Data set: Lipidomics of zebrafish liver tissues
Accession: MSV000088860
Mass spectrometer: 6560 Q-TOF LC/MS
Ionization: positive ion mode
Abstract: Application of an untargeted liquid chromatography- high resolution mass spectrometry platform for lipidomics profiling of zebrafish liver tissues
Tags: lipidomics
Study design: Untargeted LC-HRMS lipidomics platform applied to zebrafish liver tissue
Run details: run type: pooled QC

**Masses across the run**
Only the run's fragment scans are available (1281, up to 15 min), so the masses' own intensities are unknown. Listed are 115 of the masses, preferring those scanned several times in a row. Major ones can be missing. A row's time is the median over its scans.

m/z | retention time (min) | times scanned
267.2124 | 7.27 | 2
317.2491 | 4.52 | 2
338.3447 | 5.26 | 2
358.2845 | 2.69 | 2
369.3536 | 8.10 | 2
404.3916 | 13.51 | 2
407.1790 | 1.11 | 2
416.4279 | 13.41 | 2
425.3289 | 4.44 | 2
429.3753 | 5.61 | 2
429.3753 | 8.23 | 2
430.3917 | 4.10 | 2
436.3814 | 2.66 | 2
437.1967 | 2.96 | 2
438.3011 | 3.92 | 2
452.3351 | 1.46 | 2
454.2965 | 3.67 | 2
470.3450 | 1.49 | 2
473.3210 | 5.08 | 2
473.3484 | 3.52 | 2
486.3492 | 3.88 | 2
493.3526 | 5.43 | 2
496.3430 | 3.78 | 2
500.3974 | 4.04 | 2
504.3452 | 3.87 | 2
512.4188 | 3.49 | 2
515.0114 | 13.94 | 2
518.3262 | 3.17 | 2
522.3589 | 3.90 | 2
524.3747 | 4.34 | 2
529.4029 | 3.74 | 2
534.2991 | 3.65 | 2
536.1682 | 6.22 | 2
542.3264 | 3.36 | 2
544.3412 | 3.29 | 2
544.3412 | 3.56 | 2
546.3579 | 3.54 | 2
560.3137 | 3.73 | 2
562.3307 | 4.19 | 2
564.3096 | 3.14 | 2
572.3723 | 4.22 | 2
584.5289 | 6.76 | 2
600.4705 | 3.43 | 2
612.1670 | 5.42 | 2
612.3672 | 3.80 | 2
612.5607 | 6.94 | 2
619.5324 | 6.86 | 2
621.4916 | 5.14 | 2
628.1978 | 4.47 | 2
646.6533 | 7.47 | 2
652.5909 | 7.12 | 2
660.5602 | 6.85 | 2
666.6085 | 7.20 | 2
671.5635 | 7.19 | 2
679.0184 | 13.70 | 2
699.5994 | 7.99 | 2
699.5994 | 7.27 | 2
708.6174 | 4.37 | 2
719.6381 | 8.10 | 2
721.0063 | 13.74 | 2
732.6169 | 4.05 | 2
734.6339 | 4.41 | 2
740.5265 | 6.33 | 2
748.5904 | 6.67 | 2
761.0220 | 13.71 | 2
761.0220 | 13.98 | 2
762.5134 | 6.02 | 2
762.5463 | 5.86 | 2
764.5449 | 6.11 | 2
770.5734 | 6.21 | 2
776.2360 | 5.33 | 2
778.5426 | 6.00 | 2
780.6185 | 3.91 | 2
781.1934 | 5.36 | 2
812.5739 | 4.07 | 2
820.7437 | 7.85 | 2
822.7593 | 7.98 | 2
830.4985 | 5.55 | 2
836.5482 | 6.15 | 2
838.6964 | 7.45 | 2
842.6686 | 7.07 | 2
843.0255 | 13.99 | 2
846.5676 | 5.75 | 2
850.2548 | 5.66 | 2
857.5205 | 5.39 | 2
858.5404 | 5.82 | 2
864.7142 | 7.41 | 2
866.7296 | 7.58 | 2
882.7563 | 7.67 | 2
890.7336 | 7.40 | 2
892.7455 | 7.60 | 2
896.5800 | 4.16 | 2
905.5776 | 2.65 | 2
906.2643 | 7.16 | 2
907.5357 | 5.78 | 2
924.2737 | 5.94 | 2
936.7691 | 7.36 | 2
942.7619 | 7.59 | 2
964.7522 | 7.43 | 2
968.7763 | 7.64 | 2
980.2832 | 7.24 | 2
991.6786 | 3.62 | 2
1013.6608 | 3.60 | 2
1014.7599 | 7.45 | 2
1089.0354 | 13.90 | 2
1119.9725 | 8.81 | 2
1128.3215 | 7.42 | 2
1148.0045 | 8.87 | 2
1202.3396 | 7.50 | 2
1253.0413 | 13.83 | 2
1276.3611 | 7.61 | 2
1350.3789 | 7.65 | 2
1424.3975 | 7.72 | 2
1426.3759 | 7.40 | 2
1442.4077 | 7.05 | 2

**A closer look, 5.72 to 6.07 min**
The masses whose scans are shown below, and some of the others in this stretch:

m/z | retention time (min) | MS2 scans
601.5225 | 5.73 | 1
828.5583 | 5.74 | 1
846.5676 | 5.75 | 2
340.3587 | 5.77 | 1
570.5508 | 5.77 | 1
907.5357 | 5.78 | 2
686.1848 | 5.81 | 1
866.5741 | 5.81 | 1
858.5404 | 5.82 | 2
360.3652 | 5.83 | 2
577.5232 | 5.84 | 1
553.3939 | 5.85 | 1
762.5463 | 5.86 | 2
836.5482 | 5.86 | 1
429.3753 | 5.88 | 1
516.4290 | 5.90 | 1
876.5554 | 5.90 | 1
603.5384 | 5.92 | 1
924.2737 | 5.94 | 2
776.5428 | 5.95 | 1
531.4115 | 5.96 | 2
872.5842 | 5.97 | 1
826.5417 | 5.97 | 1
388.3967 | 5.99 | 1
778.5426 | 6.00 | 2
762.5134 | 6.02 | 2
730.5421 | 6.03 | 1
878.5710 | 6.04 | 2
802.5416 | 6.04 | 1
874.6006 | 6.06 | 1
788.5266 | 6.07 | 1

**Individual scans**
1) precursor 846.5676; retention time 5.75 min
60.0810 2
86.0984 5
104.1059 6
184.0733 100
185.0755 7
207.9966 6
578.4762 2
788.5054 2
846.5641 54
Likely the lipid PC 40:8;O (C48H80NO9P, [M+H]+).
Peak assignments: 104.1059: C5H14NO+; 184.0733: C5H15NO4P+; 846.5641: precursor

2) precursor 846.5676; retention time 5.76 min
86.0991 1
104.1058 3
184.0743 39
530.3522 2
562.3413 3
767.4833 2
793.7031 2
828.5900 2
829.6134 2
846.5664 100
Likely the lipid PC 40:8;O (C48H80NO9P, [M+H]+). This scan alone may not settle the call.
Peak assignments: 104.1058: C5H14NO+; 846.5664: precursor

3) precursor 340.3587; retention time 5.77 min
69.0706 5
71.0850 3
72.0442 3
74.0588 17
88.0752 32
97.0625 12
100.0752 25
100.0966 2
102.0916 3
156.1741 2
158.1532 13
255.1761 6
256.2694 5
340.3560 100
Ion formula probably C22H46NO+.
Peak assignments: 69.0706: C5H9+; 71.0850: C5H11+; 72.0442: C3H6NO+; 88.0752: C4H10NO+; 100.0752: C5H10NO+; 102.0916: C5H12NO+; 156.1741: C10H22N+; 158.1532: C9H20NO+; 340.3560: precursor
Ranked candidates for C22H45NO [M+H]+: 0.39 Docosanamide, CCCCCCCCCCCCCCCCCCCCCC(N)=O; 0.61 other

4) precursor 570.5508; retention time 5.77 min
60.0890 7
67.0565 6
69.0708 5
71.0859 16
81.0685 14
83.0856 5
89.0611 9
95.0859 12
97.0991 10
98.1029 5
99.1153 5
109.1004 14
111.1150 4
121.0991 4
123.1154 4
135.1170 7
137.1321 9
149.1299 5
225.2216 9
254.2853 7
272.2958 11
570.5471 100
Small ions: 137.1321 C10H17+, 135.1170 C10H15+, 109.1004 C8H13+, 95.0859 C7H11+, 83.0856 C6H11+, 71.0859 C5H11+.

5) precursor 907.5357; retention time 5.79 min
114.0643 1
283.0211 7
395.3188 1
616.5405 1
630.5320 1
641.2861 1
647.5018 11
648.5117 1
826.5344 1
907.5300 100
C47H81NaO13P+; most likely C47H81O13P as [M+Na]+. No structure assigned.
Peak assignments: 826.5344: C45H79O11P+•; 907.5300: precursor

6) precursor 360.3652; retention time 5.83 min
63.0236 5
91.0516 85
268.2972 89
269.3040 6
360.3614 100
Composition C25H46N+; not identified further. This scan alone may not settle the call.

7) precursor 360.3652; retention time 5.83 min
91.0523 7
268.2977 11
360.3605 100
Composition C25H46N+; not identified further. This scan alone may not settle the call.

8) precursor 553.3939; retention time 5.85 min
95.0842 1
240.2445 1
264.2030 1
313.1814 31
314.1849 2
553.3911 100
C30H58NaO5S+; most likely C30H58O5S as [M+Na]+. No structure assigned.
Peak assignments: 313.1814: C17H29O3S+; 553.3911: precursor
Ranked candidates for C30H58O5S [M+Na]+: 0.37 Didodecyl 3,3'-sulphinylbispropionate, CCCCCCCCCCCCOC(=O)CC[S+]([O-])CCC(=O)OCCCCCCCCCCCC; 0.63 other

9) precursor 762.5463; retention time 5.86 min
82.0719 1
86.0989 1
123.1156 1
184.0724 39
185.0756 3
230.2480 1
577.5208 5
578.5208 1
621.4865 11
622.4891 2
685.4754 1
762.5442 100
Lipid: PC O-36:7 (C44H76NO7P, [M+H]+).
Peak assignments: 184.0724: C5H15NO4P+; 577.5208: C40H67NO+•; 621.4865: C41H65O4+; 762.5442: precursor

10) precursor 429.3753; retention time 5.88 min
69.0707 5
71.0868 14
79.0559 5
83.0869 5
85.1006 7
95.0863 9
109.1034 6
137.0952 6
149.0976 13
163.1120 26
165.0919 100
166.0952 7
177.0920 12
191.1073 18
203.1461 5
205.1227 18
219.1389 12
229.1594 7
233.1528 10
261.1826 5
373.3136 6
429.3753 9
Composition C29H49O2+; not identified further. This scan alone may not settle the call.

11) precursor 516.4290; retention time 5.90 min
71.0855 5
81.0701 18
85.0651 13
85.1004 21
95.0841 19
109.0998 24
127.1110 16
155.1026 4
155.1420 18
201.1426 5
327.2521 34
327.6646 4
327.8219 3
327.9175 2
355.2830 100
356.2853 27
C29H58NO6+; most likely C29H54O6 as [M+NH4]+. No structure assigned. Likely class: Glycerolipids.
Peak assignments: 71.0855: C5H11+; 81.0701: C6H9+; 85.0651: C5H9O+; 85.1004: C6H13+; 127.1110: C8H15O+; 155.1420: C10H19O+; 327.2521: C19H35O4+; 355.2830: C21H39O4+

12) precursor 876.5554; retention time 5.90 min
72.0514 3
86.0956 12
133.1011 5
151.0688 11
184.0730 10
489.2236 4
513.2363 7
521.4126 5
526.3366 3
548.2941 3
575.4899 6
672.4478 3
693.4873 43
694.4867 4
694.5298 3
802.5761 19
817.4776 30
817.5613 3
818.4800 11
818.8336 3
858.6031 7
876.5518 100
Ion formula probably C50H80NNaO8P+. This scan alone may not settle the call.
Peak assignments: 86.0956: C5H12N+; 133.1011: C10H13+; 513.2363: C27H39NaO6P+; 693.4873: C47H65O4+; 817.4776: C47H71NaO8P+ (C3H9N lost); 876.5518: precursor

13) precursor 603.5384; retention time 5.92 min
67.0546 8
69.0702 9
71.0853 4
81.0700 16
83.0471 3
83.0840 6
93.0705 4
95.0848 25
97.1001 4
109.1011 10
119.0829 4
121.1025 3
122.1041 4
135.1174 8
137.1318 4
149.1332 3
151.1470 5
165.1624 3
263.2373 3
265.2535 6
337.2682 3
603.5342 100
C39H71O4+; most likely C39H72O5 as [M+H-H2O]+. No structure assigned.
Peak assignments: 67.0546: C5H7+; 69.0702: C5H9+; 71.0853: C5H11+; 81.0700: C6H9+; 93.0705: C7H9+; 95.0848: C7H11+; 97.1001: C7H13+; 109.1011: C8H13+; 135.1174: C10H15+; 137.1318: C10H17+; 151.1470: C11H19+; 263.2373: C18H31O+; 603.5342: precursor

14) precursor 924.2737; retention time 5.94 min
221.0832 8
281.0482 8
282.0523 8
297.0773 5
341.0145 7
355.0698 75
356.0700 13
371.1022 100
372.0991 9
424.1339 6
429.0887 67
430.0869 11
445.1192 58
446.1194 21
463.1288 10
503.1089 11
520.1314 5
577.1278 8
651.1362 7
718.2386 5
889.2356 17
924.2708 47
Reads as siloxane background ion.

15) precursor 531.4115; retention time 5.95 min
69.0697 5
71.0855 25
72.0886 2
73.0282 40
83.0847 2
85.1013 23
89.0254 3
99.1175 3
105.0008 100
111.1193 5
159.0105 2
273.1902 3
[M+H]+ of C30H58O5S; probably CCCCCCCCCCCCOC(=O)CCSCCC(=O)OCCCCCCC(O)CCCCC or a near isomer.
Peak assignments: 69.0697: C5H9+; 71.0855: C5H11+; 73.0282: C3H5O2+; 85.1013: C6H13+; 105.0008: C3H5O2S+

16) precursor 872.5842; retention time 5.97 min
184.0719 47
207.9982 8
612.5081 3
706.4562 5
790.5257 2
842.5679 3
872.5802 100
Ion formula probably C50H83NO9P+.
Peak assignments: 612.5081: C36H71NO4P+; 842.5679: C49H81NO8P+ (CH2O lost); 872.5802: precursor

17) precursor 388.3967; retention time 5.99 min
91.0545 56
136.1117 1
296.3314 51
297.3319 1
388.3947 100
Composition C27H50N+; not identified further.
Peak assignments: 91.0545: C7H7+; 296.3314: C20H42N+ (C7H8 lost); 388.3947: precursor

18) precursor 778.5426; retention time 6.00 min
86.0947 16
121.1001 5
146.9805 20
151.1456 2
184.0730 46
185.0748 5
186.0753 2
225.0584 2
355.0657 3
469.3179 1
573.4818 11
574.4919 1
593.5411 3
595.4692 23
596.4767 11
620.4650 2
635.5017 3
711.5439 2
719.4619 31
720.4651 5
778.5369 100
Likely the lipid PC 36:6 (C44H76NO8P, [M+H]+).
Peak assignments: 121.1001: C9H13+; 184.0730: C5H15NO4P+; 719.4619: C41H68O8P+ (C3H9N lost); 778.5369: precursor

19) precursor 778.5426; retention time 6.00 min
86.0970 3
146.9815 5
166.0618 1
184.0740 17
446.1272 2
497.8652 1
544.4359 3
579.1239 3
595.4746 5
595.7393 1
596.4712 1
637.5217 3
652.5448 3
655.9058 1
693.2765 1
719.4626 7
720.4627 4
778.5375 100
Composition C42H78NNaO8P+; not identified further. This scan alone may not settle the call.

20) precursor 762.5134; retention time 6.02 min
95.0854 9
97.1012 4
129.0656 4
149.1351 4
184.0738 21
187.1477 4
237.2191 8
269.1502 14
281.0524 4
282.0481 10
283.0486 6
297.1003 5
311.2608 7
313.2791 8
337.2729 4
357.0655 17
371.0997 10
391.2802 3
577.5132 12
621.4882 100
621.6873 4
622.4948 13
Ion formula probably C43H73NO8P+.
Peak assignments: 95.0854: C7H11+; 97.1012: C7H13+; 184.0738: C5H15NO4P+; 269.1502: C11H26O5P+; 621.4882: C41H65O4+; 622.4948: C37H69NO4P+

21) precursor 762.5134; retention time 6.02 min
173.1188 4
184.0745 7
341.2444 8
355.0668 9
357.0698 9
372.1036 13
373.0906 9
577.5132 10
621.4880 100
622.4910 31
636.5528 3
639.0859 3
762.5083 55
Composition C43H73NO8P+; not identified further.
Peak assignments: 341.2444: C16H38O5P+; 621.4880: C41H65O4+; 762.5083: precursor

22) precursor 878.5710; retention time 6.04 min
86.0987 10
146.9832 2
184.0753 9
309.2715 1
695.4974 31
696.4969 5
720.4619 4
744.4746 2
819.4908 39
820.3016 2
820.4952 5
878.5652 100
Ion formula probably C50H82NNaO8P+.
Peak assignments: 146.9832: C4H4O4P+; 184.0753: C12H10NO+; 819.4908: C47H73NaO8P+ (C3H9N lost); 878.5652: precursor

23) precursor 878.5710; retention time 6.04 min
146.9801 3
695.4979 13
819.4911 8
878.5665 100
Ion formula probably C50H82NNaO8P+. Likely class: Glycerophospholipids.
Peak assignments: 819.4911: C47H73NaO8P+ (C3H9N lost); 878.5665: precursor

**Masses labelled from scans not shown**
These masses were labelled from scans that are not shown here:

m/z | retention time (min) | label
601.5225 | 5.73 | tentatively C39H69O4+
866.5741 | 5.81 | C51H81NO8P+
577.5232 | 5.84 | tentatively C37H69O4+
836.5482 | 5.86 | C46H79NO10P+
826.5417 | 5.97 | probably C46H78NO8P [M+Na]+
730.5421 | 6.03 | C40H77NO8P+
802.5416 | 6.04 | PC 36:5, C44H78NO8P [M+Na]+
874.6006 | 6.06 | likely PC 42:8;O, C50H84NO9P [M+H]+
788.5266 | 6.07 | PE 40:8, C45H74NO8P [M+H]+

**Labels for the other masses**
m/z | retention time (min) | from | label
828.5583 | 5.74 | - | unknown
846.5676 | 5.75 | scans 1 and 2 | likely PC 40:8;O, C48H80NO9P [M+H]+
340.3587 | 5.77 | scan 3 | tentatively C22H46NO+
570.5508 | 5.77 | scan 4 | unknown
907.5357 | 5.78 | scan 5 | probably C47H81O13P [M+Na]+
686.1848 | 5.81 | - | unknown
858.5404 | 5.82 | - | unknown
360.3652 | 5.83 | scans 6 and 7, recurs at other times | probably C25H46N+ (perhaps background, or a peak's tail)
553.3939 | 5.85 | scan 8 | probably C30H58O5S [M+Na]+
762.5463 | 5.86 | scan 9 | PC O-36:7, C44H76NO7P [M+H]+
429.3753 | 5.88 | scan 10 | probably C29H49O2+
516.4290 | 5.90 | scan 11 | probably C29H54O6 [M+NH4]+
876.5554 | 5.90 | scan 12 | tentatively C50H80NNaO8P+
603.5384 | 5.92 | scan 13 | probably C39H72O5 [M+H-H2O]+
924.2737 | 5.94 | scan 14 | probably a siloxane background ion
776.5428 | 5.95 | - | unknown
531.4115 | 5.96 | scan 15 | likely CCCCCCCCCCCCOC(=O)CCSCCC(=O)OCCCCCCC(O)CCCCC or an isomer, C30H58O5S [M+H]+, usually a lab contaminant
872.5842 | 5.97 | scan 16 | tentatively C50H83NO9P+
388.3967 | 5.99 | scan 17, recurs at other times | C27H50N+ (perhaps background, or a peak's tail)
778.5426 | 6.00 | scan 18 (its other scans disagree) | likely PC 36:6, C44H76NO8P [M+H]+
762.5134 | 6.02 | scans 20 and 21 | tentatively C43H73NO8P+
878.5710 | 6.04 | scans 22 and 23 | tentatively C50H82NNaO8P+